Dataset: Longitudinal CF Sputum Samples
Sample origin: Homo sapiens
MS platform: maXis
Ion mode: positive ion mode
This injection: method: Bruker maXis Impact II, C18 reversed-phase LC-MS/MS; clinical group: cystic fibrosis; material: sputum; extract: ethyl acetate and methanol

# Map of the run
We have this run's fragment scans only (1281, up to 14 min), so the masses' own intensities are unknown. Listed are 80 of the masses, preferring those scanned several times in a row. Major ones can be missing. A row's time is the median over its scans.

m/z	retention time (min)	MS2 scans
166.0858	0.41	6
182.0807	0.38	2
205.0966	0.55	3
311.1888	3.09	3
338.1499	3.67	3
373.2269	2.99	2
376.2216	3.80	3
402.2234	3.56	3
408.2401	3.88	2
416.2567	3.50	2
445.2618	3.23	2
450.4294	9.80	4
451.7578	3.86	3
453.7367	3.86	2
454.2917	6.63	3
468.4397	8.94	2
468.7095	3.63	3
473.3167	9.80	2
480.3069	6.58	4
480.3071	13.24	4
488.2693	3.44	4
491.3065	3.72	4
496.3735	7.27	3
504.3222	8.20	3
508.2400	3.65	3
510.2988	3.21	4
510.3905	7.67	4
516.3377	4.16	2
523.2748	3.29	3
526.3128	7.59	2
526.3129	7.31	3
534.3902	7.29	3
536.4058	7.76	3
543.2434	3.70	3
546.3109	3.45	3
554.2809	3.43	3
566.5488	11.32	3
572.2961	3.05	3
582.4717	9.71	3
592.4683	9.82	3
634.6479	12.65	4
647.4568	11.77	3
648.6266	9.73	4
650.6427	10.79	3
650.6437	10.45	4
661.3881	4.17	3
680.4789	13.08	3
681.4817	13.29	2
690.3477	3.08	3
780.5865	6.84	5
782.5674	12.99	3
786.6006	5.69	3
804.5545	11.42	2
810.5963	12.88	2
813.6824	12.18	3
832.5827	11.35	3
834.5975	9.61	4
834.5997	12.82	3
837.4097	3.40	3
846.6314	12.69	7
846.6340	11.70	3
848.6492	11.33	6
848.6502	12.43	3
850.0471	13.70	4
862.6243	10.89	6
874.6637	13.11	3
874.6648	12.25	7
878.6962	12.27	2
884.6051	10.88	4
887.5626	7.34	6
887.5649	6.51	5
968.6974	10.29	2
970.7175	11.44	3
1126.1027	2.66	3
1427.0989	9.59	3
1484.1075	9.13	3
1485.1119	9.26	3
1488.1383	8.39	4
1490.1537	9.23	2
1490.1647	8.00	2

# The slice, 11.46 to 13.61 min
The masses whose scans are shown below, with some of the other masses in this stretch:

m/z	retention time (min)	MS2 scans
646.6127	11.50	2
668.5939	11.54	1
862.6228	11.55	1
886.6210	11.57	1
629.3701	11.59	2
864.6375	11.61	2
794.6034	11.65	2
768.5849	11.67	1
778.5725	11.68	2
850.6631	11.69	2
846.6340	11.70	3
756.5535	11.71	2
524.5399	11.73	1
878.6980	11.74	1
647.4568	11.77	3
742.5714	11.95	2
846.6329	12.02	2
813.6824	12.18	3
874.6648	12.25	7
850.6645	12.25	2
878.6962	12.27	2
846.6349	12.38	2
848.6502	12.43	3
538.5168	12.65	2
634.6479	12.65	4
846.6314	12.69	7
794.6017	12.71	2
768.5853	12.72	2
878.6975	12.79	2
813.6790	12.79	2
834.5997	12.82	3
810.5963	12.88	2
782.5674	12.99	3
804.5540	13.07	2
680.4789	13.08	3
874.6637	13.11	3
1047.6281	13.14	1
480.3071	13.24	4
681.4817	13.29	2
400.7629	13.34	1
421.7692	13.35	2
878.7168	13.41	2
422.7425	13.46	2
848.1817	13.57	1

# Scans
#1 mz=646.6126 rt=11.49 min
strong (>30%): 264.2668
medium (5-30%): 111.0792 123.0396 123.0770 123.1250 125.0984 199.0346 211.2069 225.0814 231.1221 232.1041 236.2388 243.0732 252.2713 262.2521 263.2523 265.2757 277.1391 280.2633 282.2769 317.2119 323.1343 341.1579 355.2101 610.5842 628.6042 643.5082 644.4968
Level 3: Cer 18:1;O2/24:2 | C42H79NO3 | [M+H]+. Double-bond positions are not determined.
Annotated peaks:
- 111.0792 C7H11O+
- 262.2521 C18H32N+
- 264.2668 C18H34N+
- 280.2633 C18H34NO+
- 282.2769 C18H36NO+

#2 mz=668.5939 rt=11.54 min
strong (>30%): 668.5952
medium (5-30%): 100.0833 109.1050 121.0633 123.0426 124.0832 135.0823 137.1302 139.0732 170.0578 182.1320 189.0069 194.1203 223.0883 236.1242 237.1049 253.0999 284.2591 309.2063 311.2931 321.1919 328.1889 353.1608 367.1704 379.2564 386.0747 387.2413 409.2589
Appears at about the same time as scan 1, and the two masses fit one molecule, C42H79NO3, as [M+H]+ there and [M+Na]+ here. The ion is then C42H79NNaO3+.

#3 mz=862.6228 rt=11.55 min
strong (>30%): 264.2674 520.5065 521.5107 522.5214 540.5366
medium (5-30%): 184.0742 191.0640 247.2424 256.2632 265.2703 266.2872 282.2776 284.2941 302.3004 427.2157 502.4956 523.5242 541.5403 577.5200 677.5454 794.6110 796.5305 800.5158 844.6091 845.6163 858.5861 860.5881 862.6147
A weak lead: Hex2Cer 34:1;O2, C46H87NO13, [M+H]+. A better scan would help confirm this. (p = 0.64).
Annotated peaks:
- 247.2424 C18H31+
- 256.2632 C16H34NO+
- 264.2674 C18H34N+
- 282.2776 C18H36NO+
- 284.2941 C18H38NO+
- 427.2157 C18H35O11+
- 502.4956 C34H64NO+
- 520.5065 C34H66NO2+
- 522.5214 C34H68NO2+
- 577.5200 C37H69O4+
- 844.6091 C46H86NO12+ loss of H2O
- 845.6163 C46H87NO12+•
- 862.6147 C46H88NO13+ precursor

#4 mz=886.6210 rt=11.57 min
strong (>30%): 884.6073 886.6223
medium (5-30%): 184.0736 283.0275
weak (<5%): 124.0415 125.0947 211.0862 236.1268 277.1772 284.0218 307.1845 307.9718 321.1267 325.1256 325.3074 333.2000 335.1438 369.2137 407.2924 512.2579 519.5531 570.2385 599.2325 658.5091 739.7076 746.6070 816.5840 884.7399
Ion formula C46H89NNaO13+; adduct and structure open. This ion alone may not settle the call.

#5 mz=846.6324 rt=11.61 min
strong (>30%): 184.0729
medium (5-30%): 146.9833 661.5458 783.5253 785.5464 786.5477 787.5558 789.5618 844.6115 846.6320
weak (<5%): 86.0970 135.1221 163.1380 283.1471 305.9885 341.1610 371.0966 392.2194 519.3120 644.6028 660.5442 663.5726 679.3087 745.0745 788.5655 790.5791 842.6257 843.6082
A weak lead: PC O-42:7, C50H88NO7P, [M+H]+. A better scan would help confirm this. (p = 0.69).
Annotated peaks:
- 146.9833 C4H4O4P+
- 846.6320 C50H89NO7P+ precursor

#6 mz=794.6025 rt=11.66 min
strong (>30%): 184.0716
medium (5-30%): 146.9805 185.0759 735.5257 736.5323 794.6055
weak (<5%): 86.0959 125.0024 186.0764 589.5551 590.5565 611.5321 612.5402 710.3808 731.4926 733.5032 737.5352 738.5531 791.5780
Ion formula C46H85NO7P+; adduct and structure open. A better scan would help confirm this. (p = 0.94)

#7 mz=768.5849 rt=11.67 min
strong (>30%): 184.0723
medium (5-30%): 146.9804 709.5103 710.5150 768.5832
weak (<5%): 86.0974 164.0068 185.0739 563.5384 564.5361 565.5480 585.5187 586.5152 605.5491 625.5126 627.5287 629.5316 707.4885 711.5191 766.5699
Best ion formula, uncertain: C44H83NO7P+. A better scan would help confirm this. (p = 0.60)

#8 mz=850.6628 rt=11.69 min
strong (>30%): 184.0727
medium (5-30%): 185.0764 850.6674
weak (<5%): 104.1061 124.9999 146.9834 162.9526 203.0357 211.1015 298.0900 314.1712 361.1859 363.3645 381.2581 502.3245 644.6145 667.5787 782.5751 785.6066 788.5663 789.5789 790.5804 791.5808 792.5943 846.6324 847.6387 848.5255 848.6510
Likely formula C50H92NO7P ([M+H]+, ion C50H93NO7P+). (p = 0.77).
Annotated peaks:
- 146.9834 C4H4O4P+
- 850.6674 C50H93NO7P+ precursor

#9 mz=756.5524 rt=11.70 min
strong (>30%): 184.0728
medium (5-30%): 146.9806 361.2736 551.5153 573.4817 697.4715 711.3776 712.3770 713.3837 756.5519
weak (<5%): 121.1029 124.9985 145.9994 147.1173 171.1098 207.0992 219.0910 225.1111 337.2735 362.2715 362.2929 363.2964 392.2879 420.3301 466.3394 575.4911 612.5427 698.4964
Probably PC 34:3, C42H78NO8P, as [M+H]+. (p = 0.86).
Annotated peaks:
- 361.2736 C23H37O3+
- 551.5153 C39H67O+
- 756.5519 C42H79NO8P+ precursor

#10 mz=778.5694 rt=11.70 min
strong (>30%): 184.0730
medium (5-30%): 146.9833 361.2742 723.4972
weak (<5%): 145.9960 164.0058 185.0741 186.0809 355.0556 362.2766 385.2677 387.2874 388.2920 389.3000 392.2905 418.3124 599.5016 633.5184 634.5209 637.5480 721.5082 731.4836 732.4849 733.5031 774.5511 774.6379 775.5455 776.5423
Likely formula C45H80NO7P ([M+H]+, ion C45H81NO7P+). A better scan would help confirm this. (p = 0.89).
Annotated peaks:
- 146.9833 C4H4O4P+
- 361.2742 C23H37O3+
- 387.2874 C25H39O3+

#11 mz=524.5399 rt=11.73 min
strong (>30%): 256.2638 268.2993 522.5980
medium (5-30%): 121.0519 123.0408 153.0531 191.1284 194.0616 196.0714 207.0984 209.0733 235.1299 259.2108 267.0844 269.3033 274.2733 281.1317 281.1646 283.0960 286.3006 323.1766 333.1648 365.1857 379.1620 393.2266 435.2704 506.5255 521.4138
Best ion formula, uncertain: C34H70NO2+. (p = 0.85).
Annotated peaks:
- 256.2638 C16H34NO+
- 268.2993 C18H38N+
- 274.2733 C16H36NO2+
- 506.5255 C34H68NO+ loss of H2O

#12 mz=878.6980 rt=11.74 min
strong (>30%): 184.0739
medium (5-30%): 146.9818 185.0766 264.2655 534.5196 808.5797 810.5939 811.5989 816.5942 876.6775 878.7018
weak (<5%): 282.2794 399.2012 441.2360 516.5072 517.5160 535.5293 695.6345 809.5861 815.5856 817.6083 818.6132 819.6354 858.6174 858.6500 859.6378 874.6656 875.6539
Best ion formula, uncertain: C52H97NO7P+.

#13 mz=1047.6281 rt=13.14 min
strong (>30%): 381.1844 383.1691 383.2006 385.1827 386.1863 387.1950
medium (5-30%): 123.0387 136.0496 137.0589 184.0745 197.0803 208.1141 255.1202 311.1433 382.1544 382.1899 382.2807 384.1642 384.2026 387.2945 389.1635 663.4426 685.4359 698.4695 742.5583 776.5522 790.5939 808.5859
Best ion formula, uncertain: C56H91N2O16+. A better scan would help confirm this. (p = 0.76).
Annotated peaks:
- 123.0387 C2H7N2O4+
- 137.0589 C8H9O2+
- 197.0803 C10H13O4+
- 382.1544 C26H22O3+•
- 383.1691 C19H27O8+
- 384.1642 C18H26NO8+
- 385.1827 C19H29O8+
- 685.4359 C33H65O14+
- 742.5583 C45H76NO7+
- 790.5939 C50H80NO6+
- 808.5859 C53H78NO5+
Ranked candidates for C56H87NO16 [M+NH4]+:
- COC1CC2CCC(C)C(O)(O2)C(=O)C(=O)N2CCCCC2C(=O)OC(C(C)CC2CCC(OC(=O)C(C)(CO)CO)C(OC)C2)CC(=O)C(C)C=C(C)C(O)C(CO)C(=O)C(C)CC(C)C=CC=CC=C1C 7%
- COC1CC2CCC(C)C(=O)C(O)(O2)C(=O)N2CCCCC2C(=O)OC(C(C)CC2CCC(OC(=O)C(C)(CO)CO)C(OC)C2)CC(=O)C(C)C=C(C)C(O)C(OC)C(=O)C(C)CC(C)C=CC=CC=C1C 7%
- COC1CC(CC(C)C2CC(=O)C(C)C=C(C)C(O)C(CO)C(=O)C(C)CC(C)C=CC=CC=C(C)C(CO)CC3CCC(C)C(O)(O3)C(=O)C(=O)N3CCCCC3C(=O)O2)CCC1OC(=O)C(C)(CO)CO 5%
- Temsirolimus, COC1CC2CCC(C)C(O)(O2)C(=O)C(=O)N2CCCCC2C(=O)OC(C(C)CC2CCC(OC(=O)C(C)(CO)CO)C(OC)C2)CC(=O)C(C)=CC(C)C(O)C(OC)C(=O)C(C)CC(C)C=CC=CC=C1C 4%
- COC1CC(CC(C)C2CC(=O)C(C)C=C(C)C(O)C(OC)C(=O)C(C)CC(C)C=CC=CC=C(C)C(OCC3COC(CO)CO3)CC3CCC(C)C(O)(O3)C(=O)C(=O)N3CCCCC3C(=O)O2)CCC1O 3%
- other 74%

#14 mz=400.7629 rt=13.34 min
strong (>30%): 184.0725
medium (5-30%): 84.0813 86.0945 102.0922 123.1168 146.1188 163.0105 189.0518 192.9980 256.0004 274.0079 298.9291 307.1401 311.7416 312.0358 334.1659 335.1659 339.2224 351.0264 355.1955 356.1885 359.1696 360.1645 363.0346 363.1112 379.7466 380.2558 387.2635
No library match. Formula: undetermined. Small ions: 123.1168 C9H15+, 84.0813 C5H10N+.

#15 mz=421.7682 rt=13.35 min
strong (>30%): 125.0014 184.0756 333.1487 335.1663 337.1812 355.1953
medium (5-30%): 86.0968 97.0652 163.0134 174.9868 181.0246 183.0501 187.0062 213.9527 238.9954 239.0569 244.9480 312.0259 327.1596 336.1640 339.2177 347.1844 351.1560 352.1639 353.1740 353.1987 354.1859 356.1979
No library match. Formula: undetermined. Small ions: 97.0652 C6H9O+, 86.0968 C5H12N+.

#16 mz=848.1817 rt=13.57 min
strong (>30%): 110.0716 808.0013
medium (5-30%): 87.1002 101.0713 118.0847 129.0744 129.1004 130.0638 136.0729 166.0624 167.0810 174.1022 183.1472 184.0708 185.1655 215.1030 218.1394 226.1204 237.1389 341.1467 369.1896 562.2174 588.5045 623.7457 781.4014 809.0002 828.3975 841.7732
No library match. Formula: undetermined. Small ions: 167.0810 C8H11N2O2+, 101.0713 C4H9N2O+.

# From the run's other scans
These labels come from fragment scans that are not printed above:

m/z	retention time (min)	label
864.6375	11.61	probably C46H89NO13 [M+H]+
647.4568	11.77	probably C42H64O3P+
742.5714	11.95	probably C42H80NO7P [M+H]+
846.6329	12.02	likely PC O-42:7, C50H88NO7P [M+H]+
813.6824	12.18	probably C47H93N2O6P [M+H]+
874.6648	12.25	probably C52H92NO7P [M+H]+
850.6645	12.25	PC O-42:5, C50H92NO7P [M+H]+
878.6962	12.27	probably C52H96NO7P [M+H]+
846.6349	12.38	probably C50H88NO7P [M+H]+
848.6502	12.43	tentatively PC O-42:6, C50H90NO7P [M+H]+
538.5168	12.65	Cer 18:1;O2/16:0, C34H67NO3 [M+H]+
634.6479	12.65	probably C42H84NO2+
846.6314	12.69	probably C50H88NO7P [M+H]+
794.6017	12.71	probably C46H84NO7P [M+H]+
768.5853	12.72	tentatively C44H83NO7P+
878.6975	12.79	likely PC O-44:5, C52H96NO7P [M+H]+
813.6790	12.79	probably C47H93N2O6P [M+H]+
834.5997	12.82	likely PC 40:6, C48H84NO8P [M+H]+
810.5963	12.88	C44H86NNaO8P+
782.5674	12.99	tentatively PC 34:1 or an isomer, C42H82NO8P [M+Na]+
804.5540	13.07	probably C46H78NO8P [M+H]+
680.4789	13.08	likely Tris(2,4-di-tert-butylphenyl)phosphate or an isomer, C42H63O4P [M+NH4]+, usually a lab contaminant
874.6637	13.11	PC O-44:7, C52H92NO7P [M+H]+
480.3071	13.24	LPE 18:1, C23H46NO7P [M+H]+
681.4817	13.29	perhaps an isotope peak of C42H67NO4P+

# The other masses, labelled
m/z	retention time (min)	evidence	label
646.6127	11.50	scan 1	Cer 18:1;O2/24:2, C42H79NO3 [M+H]+
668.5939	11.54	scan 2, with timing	probably [M+Na]+ of the molecule that gives 646.6127 (Cer 18:1;O2/24:2)
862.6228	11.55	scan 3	tentatively Hex2Cer 34:1;O2, C46H87NO13 [M+H]+
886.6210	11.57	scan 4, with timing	probably [M+Na]+ of the molecule that gives 864.6375 (C46H89NO13)
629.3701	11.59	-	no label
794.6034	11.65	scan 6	probably C46H85NO7P+
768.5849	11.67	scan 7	tentatively C44H83NO7P+
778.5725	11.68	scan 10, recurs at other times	probably C45H80NO7P [M+H]+ (perhaps background, or a peak's tail)
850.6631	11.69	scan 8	probably C50H92NO7P [M+H]+
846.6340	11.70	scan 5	tentatively PC O-42:7, C50H88NO7P [M+H]+
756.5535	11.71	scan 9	likely PC 34:3, C42H78NO8P [M+H]+
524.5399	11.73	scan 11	tentatively C34H70NO2+
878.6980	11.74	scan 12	tentatively C52H97NO7P+
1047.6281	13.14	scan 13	tentatively C56H91N2O16+
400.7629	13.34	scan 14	no label
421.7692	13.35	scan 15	no label
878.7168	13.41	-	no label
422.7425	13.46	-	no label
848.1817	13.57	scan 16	no label

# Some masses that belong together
- At 11.50 min, 2 masses probably come from one molecule, Cer 18:1;O2/24:2 (C42H79NO3): 646.6127 [M+H]+ and 668.5939 [M+Na]+.
- At 11.61 min, 2 masses probably come from one molecule, C46H89NO13: 864.6375 [M+H]+ and 886.6210 [M+Na]+.